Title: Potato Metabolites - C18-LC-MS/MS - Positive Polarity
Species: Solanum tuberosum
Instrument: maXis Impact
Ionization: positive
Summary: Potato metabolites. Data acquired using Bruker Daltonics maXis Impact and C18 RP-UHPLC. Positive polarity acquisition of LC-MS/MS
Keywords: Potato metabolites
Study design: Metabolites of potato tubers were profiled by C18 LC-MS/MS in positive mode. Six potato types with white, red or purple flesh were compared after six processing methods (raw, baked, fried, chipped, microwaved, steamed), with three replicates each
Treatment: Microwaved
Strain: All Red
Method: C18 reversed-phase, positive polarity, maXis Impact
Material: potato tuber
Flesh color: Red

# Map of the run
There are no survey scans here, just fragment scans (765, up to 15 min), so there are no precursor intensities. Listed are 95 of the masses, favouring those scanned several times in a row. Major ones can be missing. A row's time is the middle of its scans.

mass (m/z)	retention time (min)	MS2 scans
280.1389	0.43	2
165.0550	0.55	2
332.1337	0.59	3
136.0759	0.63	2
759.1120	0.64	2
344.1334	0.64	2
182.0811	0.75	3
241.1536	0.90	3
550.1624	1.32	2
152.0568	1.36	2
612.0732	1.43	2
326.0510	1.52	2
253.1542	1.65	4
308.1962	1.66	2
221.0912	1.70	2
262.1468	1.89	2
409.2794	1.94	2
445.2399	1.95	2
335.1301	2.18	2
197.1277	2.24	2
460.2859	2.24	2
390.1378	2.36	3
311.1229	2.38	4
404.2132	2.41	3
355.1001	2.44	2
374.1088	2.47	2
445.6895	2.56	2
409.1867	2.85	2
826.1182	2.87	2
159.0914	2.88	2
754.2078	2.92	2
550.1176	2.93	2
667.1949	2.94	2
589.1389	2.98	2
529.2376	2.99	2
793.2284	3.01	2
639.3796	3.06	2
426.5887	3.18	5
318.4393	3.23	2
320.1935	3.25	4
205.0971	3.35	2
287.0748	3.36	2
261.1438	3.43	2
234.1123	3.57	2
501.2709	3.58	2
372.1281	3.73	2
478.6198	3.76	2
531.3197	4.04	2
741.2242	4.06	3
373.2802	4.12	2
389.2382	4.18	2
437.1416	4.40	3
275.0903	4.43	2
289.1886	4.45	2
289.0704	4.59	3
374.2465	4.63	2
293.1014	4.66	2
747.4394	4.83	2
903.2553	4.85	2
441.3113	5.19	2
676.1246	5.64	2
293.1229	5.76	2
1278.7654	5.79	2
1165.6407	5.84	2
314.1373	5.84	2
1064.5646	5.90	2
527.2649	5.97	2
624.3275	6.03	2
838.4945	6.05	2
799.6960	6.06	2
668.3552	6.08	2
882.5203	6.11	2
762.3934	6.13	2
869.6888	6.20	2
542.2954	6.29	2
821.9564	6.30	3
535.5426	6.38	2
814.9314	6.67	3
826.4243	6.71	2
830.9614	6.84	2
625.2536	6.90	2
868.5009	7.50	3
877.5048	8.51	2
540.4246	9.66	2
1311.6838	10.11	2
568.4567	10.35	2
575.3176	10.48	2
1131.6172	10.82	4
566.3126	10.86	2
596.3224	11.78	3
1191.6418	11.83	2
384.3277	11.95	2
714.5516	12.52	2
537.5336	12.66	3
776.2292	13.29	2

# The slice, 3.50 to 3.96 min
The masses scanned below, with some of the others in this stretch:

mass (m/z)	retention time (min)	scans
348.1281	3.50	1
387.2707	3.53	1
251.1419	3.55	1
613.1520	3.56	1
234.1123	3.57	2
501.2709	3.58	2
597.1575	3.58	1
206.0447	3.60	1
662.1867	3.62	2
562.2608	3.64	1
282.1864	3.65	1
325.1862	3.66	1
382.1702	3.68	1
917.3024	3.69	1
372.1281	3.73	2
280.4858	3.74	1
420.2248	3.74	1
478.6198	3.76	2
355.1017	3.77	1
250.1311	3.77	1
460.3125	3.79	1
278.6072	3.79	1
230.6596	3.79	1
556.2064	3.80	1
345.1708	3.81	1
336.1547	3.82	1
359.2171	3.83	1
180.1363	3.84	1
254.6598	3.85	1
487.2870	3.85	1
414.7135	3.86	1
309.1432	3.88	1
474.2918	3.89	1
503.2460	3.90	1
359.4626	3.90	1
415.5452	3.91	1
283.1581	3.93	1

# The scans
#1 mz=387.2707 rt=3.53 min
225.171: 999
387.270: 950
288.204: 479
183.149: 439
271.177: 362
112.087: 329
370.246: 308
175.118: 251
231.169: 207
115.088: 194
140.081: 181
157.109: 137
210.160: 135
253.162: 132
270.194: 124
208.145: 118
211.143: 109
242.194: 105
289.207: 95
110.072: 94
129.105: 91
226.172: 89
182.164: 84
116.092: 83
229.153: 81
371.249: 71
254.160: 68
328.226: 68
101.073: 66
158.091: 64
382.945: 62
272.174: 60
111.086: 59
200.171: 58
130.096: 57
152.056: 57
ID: C17H35N6O4+; most likely C17H34N6O4 as [M+H]+. No structure assigned.
Peaks: 110.072 C5H8N3+ | 112.087 C5H10N3+ | 115.088 C5H11N2O+ | 140.081 C6H10N3O+ | 152.056 C5H6N5O+ | 157.109 C6H13N4O+ | 158.091 C6H12N3O2+ | 175.118 C6H15N4O2+ | 182.164 C10H20N3+ | 183.149 C10H19N2O+ | 208.145 C11H18N3O+ (loss of C6H17N3O3) | 210.160 C11H20N3O+ (loss of C6H15N3O3) | 225.171 C11H21N4O+ (loss of C6H14N2O3) | 229.153 C11H21N2O3+ (loss of C6H14N4O) | 231.169 C11H23N2O3+ (loss of C6H12N4O) | 253.162 C7H21N6O4+ (loss of C10H14) | 254.160 C11H20N5O2+ (loss of C6H15NO2) | 270.194 C12H24N5O2+ (loss of C5H11NO2) | 271.177 C12H23N4O3+ (loss of C5H12N2O) | 288.204 C12H26N5O3+ (loss of C5H9NO) | 328.226 C16H30N3O4+ (loss of CH5N3) | 370.246 C17H32N5O4+ (loss of NH3) | 387.270 C17H35N6O4+ (precursor)

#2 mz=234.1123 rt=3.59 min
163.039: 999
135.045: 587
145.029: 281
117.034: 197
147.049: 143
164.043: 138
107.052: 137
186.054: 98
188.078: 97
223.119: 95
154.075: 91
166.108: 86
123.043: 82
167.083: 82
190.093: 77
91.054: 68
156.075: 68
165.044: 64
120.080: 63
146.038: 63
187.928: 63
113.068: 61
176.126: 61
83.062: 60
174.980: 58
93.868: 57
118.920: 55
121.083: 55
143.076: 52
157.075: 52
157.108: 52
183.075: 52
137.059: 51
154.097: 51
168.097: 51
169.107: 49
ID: The ion is C13H16NO3+.
Peaks: 91.054 C7H7+ (loss of C6H9NO3) | 117.034 C8H5O+ (loss of C5H11NO2) | 123.043 C7H7O2+ (loss of C6H9NO) | 135.045 C8H7O2+ (loss of C5H9NO) | 137.059 C8H9O2+ (loss of C5H7NO) | 145.029 C9H5O2+ (loss of C4H11NO) | 163.039 C9H7O3+ (loss of C4H9N) | 186.054 C11H8NO2+

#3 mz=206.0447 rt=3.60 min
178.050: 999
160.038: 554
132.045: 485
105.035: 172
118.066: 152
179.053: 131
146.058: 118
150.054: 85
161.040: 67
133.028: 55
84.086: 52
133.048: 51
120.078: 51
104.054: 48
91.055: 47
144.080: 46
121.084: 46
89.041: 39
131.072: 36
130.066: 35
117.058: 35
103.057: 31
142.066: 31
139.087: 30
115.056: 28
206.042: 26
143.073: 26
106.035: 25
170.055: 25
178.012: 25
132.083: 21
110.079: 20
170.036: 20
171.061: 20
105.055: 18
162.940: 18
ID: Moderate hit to xanthurenic acid, O=C(O)c1cc(O)c2cccc(O)c2n1; C10H7NO4 as [M+H]+. The formula is firmer than the structure. Class: Organoheterocyclic compounds / Quinolines and derivatives.
Peaks: 132.045 C8H6NO+ (loss of C2H2O3) | 160.038 C9H6NO2+ (loss of CH2O2) | 178.050 C9H8NO3+ (loss of CO) | 206.042 C10H8NO4+ (precursor)

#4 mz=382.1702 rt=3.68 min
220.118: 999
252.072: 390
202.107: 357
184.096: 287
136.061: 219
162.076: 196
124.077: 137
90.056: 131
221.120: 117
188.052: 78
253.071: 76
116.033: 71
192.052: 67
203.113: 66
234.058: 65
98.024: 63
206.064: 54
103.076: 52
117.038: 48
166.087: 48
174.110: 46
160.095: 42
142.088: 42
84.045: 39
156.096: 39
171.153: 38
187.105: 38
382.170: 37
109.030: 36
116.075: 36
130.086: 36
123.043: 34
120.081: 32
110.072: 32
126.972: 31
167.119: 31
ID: [M+H]+ of C15H27NO10; a weak lead is CC(C)(COC1OC(CO)C(O)C(O)C1O)C(O)C(=O)NCCC(=O)O or something close to it. Class: Fatty Acyls.
Possible structures for C15H27NO10 [M+H]+ (probability): CC(C)(COC1OC(CO)C(O)C(O)C1O)C(O)C(=O)NCCC(=O)O 23% | none of these 77%
Peaks: 90.056 C3H8NO2+ | 98.024 C4H4NO2+ | 103.076 C5H11O2+ | 116.033 C4H6NO3+ | 124.077 C7H10NO+ | 136.061 C4H10NO4+ | 142.088 C7H12NO2+ | 160.095 C7H14NO3+ | 162.076 C6H12NO4+ | 166.087 C9H12NO2+ | 184.096 C9H14NO3+ (loss of C6H14O7) | 192.052 C6H10NO6+ (loss of C9H18O4) | 202.107 C9H16NO4+ (loss of C6H12O6) | 206.064 C7H12NO6+ (loss of C8H16O4) | 220.118 C9H18NO5+ (loss of C6H10O5) | 252.072 C8H14NO8+ (loss of C7H14O2) | 253.071 C12H13O6+ | 382.170 C15H28NO10+ (precursor)

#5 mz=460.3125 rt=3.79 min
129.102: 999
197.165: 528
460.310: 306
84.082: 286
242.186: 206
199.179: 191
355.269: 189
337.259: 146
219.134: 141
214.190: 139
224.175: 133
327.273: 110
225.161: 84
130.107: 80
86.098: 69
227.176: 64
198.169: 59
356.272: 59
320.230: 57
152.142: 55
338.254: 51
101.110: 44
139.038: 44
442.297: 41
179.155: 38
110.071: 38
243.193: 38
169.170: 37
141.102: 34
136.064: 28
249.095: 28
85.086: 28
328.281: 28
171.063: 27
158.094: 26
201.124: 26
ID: C21H42N5O6+; most likely C21H41N5O6 as [M+H]+. No structure assigned. Class: Polypeptides.
Peaks: 84.082 C5H10N+ | 86.098 C5H12N+ | 139.038 C7H7O3+ | 152.142 C10H18N+ | 197.165 C11H21N2O+ | 214.190 C11H24N3O+ | 219.134 C9H19N2O4+ | 224.175 C12H22N3O+ | 227.176 C12H23N2O2+ | 242.186 C12H24N3O2+ | 327.273 C17H35N4O2+ (loss of C4H7NO4) | 355.269 C18H35N4O3+ (loss of C3H7NO3) | 442.297 C21H40N5O5+ (loss of H2O) | 460.310 C21H42N5O6+ (precursor)

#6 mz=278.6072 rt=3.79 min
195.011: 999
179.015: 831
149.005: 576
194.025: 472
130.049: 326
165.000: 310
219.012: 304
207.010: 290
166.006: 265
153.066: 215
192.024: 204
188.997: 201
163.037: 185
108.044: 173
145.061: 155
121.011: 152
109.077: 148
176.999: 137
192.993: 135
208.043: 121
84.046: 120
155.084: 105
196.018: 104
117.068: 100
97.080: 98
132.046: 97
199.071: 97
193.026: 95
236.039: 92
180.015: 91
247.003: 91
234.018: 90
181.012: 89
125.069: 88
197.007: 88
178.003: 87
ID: Not annotated.

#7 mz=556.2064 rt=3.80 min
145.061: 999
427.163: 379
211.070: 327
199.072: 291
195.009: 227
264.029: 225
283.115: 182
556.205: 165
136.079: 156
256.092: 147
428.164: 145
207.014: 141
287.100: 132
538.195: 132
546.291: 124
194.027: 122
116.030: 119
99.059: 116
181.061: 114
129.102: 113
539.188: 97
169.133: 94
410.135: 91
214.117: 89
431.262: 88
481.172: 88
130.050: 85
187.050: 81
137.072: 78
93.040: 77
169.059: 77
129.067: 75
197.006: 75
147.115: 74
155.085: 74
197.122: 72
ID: Ion C26H28F2N7O5+; neutral C26H27F2N7O5, RDBE 16; structure open.
Peaks: 99.059 C6H8F+ | 116.030 C5H4F2N+ | 129.067 C5H9N2O2+ | 145.061 C5H9N2O3+ | 147.115 C11H15+ | 169.059 C7H9N2O3+ | 169.133 C9H17N2O+ | 481.172 C25H23F2N4O4+ (loss of CH5N3O) | 538.195 C26H26F2N7O4+ (loss of H2O) | 539.188 C26H25F2N6O5+ (loss of NH3) | 556.205 C26H28F2N7O5+ (precursor)

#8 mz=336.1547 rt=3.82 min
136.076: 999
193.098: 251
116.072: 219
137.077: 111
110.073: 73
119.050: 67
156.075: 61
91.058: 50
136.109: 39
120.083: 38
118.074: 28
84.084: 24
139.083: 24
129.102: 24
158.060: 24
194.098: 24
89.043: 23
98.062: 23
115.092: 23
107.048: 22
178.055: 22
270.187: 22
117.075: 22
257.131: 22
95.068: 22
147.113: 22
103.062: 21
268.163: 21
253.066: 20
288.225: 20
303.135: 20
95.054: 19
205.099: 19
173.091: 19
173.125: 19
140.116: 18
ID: [M+H]+ of C16H21N3O5; a weak lead is Gly-Tyr-Pro, NCC(=O)NC(Cc1ccc(O)cc1)C(=O)N1CCCC1C(=O)O or something close to it. Class: Carboxylic acids and derivatives.
Possible structures for C16H21N3O5 [M+H]+ (probability): Gly-Tyr-Pro, NCC(=O)NC(Cc1ccc(O)cc1)C(=O)N1CCCC1C(=O)O 43% | Tyr-Gly-Pro, NC(Cc1ccc(O)cc1)C(=O)NCC(=O)N1CCCC1C(=O)O 5% | none of these 52%
Peaks: 116.072 C5H10NO2+ | 119.050 C8H7O+ | 136.076 C8H10NO+ | 156.075 C6H10N3O2+ (loss of C10H12O3) | 193.098 C10H13N2O2+ (loss of C6H9NO3)

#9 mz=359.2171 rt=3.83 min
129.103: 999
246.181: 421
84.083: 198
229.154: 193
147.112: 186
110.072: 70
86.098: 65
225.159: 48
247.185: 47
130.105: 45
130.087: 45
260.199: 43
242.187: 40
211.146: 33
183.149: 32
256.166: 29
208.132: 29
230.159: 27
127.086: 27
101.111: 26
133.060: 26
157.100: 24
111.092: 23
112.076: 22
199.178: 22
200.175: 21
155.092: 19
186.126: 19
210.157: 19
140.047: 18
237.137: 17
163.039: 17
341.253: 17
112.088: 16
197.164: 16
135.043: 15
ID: Low-mass fragments fit 86.098 C5H12N+. Ranked ion formulas (unconfirmed): C17H31N2O6+, score 0.15.

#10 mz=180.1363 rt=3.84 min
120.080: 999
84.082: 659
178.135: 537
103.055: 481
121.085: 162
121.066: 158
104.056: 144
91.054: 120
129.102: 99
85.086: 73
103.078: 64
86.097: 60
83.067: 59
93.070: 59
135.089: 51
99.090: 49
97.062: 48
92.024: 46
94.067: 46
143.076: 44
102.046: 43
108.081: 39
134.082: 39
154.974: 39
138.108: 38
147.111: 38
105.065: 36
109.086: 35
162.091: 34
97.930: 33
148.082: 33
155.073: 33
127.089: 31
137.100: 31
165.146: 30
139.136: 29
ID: Low-mass fragments fit 86.097 C5H12N+, 84.082 C5H10N+. Often a marker: 84.082 (lysine or pipecolate immonium); isomers are possible.

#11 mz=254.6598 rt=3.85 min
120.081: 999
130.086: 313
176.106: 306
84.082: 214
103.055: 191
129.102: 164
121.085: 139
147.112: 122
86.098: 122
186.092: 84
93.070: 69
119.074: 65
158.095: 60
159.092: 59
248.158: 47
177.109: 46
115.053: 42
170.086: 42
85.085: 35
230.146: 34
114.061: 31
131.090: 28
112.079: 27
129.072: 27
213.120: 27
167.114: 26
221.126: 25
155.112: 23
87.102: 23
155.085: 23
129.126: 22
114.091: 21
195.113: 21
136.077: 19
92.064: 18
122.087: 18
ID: Not annotated.

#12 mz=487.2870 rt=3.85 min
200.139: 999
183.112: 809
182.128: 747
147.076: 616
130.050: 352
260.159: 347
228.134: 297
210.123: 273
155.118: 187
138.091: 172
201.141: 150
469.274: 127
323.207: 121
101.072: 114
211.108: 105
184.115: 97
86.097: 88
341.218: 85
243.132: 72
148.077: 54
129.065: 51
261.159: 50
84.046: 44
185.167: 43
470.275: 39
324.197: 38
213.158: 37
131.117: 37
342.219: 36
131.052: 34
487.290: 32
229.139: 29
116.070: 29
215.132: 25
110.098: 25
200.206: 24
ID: C21H39N6O7+; most likely C21H38N6O7 as [M+H]+. No structure assigned. Class: Polypeptides.
Possible structures for C21H38N6O7 [M+H]+ (probability): CC(C)CC(NC(=O)C(NC(=O)C(N)CCC(N)=O)C(C)C)C(=O)NC(CCC(N)=O)C(=O)O (in silico) 11% | CCC(C)C(NC(=O)C(NC(=O)C(N)CCC(N)=O)C(C)C)C(=O)NC(CCC(N)=O)C(=O)O (in silico) 4% | none of these 85%
Peaks: 84.046 C4H6NO+ | 86.097 C5H12N+ | 101.072 C4H9N2O+ | 129.065 C5H9N2O2+ | 130.050 C5H8NO3+ | 138.091 C8H12NO+ | 147.076 C5H11N2O3+ | 155.118 C8H15N2O+ | 182.128 C9H16N3O+ | 183.112 C9H15N2O2+ | 185.167 C10H21N2O+ | 200.139 C9H18N3O2+ | 210.123 C10H16N3O2+ | 211.108 C10H15N2O3+ | 228.134 C10H18N3O3+ | 260.159 C11H22N3O4+ | 261.159 C15H21N2O2+ | 341.218 C16H29N4O4+ (loss of C5H10N2O3) | 469.274 C21H37N6O6+ (loss of H2O) | 487.290 C21H39N6O7+ (precursor)

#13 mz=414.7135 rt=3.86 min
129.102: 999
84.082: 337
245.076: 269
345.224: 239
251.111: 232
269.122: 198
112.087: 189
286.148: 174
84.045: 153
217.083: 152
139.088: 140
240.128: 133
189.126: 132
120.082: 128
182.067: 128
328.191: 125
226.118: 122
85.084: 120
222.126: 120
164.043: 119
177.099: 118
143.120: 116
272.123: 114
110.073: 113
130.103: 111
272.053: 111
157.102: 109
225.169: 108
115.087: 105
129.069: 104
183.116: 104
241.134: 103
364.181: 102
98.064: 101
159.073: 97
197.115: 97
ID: Low-mass fragments fit 115.087 C5H11N2O+, 84.082 C5H10N+. Often a marker: 84.082 (lysine or pipecolate immonium); isomers are possible.

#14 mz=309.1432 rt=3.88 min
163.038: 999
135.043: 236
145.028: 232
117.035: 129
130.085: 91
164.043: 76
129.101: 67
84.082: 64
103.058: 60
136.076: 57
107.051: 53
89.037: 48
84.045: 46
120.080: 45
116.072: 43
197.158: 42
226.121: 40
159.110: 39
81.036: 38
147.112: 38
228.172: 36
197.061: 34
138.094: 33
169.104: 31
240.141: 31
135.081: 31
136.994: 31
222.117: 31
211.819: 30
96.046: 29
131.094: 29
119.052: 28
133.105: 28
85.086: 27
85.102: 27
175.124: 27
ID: C15H21N2O5+; most likely C15H20N2O5 as [M+H]+. No structure assigned.
Possible structures for C15H20N2O5 [M+H]+ (probability): NCCCCC(NC(=O)C=Cc1ccc(O)c(O)c1)C(=O)O (in silico) 14% | Caffeoyl lysine, NC(CCCCNC(=O)C=Cc1ccc(O)c(O)c1)C(=O)O 7% | NCCCCC(N)C(=O)OC(=O)C=Cc1ccc(O)c(O)c1 5% | none of these 74%
Peaks: 84.045 C4H6NO+ | 84.082 C5H10N+ | 89.037 C7H5+ | 107.051 C7H7O+ | 116.072 C5H10NO2+ (loss of C10H11NO3) | 117.035 C8H5O+ (loss of C7H16N2O4) | 130.085 C6H12NO2+ (loss of C9H9NO3) | 135.043 C8H7O2+ (loss of C7H14N2O3) | 136.076 C8H10NO+ (loss of C7H11NO4) | 145.028 C9H5O2+ (loss of C6H16N2O3) | 163.038 C9H7O3+ (loss of C6H14N2O2)

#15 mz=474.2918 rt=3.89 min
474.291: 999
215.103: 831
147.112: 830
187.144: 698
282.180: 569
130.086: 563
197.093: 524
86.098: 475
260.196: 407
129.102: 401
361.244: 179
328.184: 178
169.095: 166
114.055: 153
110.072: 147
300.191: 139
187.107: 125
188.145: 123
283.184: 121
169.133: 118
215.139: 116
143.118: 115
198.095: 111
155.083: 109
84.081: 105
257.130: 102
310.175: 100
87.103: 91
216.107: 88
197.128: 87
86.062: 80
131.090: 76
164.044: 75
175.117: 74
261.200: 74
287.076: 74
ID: C21H40N5O7+; most likely C21H39N5O7 as [M+H]+. No structure assigned. Class: Carboxylic acids and derivatives.
Possible structures for C21H39N5O7 [M+H]+ (probability): CC(=O)NC(C)C(=O)NC(C(=O)NC(CC(C)C)C(=O)NC(CCCCN)C(=O)O)C(C)O (in silico) 13% | none of these 87%
Peaks: 84.081 C5H10N+ | 110.072 C5H8N3+ | 114.055 C5H8NO2+ | 130.086 C6H12NO2+ | 143.118 C7H15N2O+ | 147.112 C6H15N2O2+ | 155.083 C7H11N2O2+ | 164.044 C7H6N3O2+ | 169.133 C9H17N2O+ | 187.107 C8H15N2O3+ | 187.144 C9H19N2O2+ | 197.093 C9H13N2O3+ | 197.128 C10H17N2O2+ | 215.103 C9H15N2O4+ | 215.139 C10H19N2O3+ | 260.196 C12H26N3O3+ | 361.244 C16H33N4O5+ (loss of C5H7NO2) | 474.291 C21H40N5O7+ (precursor)

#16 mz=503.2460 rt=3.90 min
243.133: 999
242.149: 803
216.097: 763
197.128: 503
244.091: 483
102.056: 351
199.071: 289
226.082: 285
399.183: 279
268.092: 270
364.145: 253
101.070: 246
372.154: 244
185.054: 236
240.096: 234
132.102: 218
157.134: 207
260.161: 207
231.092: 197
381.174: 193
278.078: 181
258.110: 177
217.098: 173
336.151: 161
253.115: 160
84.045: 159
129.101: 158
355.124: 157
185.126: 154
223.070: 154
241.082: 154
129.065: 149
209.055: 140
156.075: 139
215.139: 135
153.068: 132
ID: C20H35N6O9+; most likely C20H34N6O9 as [M+H]+. No structure assigned. Class: Polypeptides.
Peaks: 84.045 C4H6NO+ | 101.070 C4H9N2O+ | 102.056 C4H8NO2+ | 129.065 C5H9N2O2+ | 132.102 C6H14NO2+ | 153.068 C7H9N2O2+ | 157.134 C8H17N2O+ | 197.128 C10H17N2O2+ | 215.139 C10H19N2O3+ | 216.097 C8H14N3O4+ | 226.082 C9H12N3O4+ | 242.149 C11H20N3O3+ | 336.151 C11H22N5O7+ (loss of C9H13NO2) | 364.145 C12H22N5O8+ (loss of C8H13NO)

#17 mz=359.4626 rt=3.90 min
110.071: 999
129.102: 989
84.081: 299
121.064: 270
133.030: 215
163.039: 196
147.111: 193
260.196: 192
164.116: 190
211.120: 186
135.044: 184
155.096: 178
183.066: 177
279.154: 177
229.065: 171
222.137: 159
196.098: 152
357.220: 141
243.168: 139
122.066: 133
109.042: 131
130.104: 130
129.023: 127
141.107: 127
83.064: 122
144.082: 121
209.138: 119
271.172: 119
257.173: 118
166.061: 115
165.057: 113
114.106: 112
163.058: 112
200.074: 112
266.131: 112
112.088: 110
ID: Low-mass fragments fit 147.111 C6H15N2O2+, 84.081 C5H10N+. Often a marker: 84.081 (lysine or pipecolate immonium); isomers are possible.

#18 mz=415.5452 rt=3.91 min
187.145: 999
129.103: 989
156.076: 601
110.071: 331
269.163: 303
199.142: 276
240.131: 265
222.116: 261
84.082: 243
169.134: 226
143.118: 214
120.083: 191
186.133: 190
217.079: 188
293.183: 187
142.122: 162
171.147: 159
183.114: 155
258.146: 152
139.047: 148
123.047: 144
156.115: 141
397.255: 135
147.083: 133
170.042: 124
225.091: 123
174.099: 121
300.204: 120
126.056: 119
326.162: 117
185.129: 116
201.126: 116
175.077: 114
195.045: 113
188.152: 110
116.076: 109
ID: Low-mass fragments fit 84.082 C5H10N+. Often a marker: 84.082 (lysine or pipecolate immonium); isomers are possible.

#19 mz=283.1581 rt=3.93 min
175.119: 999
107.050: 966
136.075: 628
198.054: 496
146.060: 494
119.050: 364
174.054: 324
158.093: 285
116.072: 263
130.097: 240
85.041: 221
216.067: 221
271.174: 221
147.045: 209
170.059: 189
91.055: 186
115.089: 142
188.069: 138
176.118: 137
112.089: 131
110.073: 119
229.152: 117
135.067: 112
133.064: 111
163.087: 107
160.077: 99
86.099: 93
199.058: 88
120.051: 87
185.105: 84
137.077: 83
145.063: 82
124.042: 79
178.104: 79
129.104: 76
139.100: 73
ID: Low-mass fragments fit 85.041 C3H5N2O+.

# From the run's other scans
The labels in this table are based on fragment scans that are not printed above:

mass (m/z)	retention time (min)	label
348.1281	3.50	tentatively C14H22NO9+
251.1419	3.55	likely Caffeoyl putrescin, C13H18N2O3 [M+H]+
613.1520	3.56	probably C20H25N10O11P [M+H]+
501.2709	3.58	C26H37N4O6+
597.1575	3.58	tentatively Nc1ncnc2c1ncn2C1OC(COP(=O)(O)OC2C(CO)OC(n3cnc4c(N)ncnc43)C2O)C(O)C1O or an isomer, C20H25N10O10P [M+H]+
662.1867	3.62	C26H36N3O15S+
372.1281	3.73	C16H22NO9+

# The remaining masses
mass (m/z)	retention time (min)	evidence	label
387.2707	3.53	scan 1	probably C17H34N6O4 [M+H]+
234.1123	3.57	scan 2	C13H16NO3+
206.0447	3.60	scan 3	tentatively xanthurenic acid or an isomer, C10H7NO4 [M+H]+
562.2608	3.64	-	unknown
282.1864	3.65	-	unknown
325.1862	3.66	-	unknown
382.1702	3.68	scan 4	tentatively CC(C)(COC1OC(CO)C(O)C(O)C1O)C(O)C(=O)NCCC(=O)O or an isomer, C15H27NO10 [M+H]+
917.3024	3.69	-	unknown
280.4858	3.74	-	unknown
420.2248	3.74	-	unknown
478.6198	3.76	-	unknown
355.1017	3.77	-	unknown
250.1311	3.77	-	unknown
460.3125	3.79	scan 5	probably C21H41N5O6 [M+H]+
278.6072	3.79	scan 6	unknown
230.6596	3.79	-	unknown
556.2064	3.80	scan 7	C26H28F2N7O5+
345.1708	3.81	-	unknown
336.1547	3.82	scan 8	tentatively Gly-Tyr-Pro or an isomer, C16H21N3O5 [M+H]+
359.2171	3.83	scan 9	unknown
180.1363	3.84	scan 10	unknown
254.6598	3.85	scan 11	unknown
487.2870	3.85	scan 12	probably C21H38N6O7 [M+H]+
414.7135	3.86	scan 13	unknown
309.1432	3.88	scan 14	probably C15H20N2O5 [M+H]+
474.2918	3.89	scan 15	probably C21H39N5O7 [M+H]+
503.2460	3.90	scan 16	probably C20H34N6O9 [M+H]+
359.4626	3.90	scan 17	unknown
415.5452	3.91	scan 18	unknown
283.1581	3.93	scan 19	unknown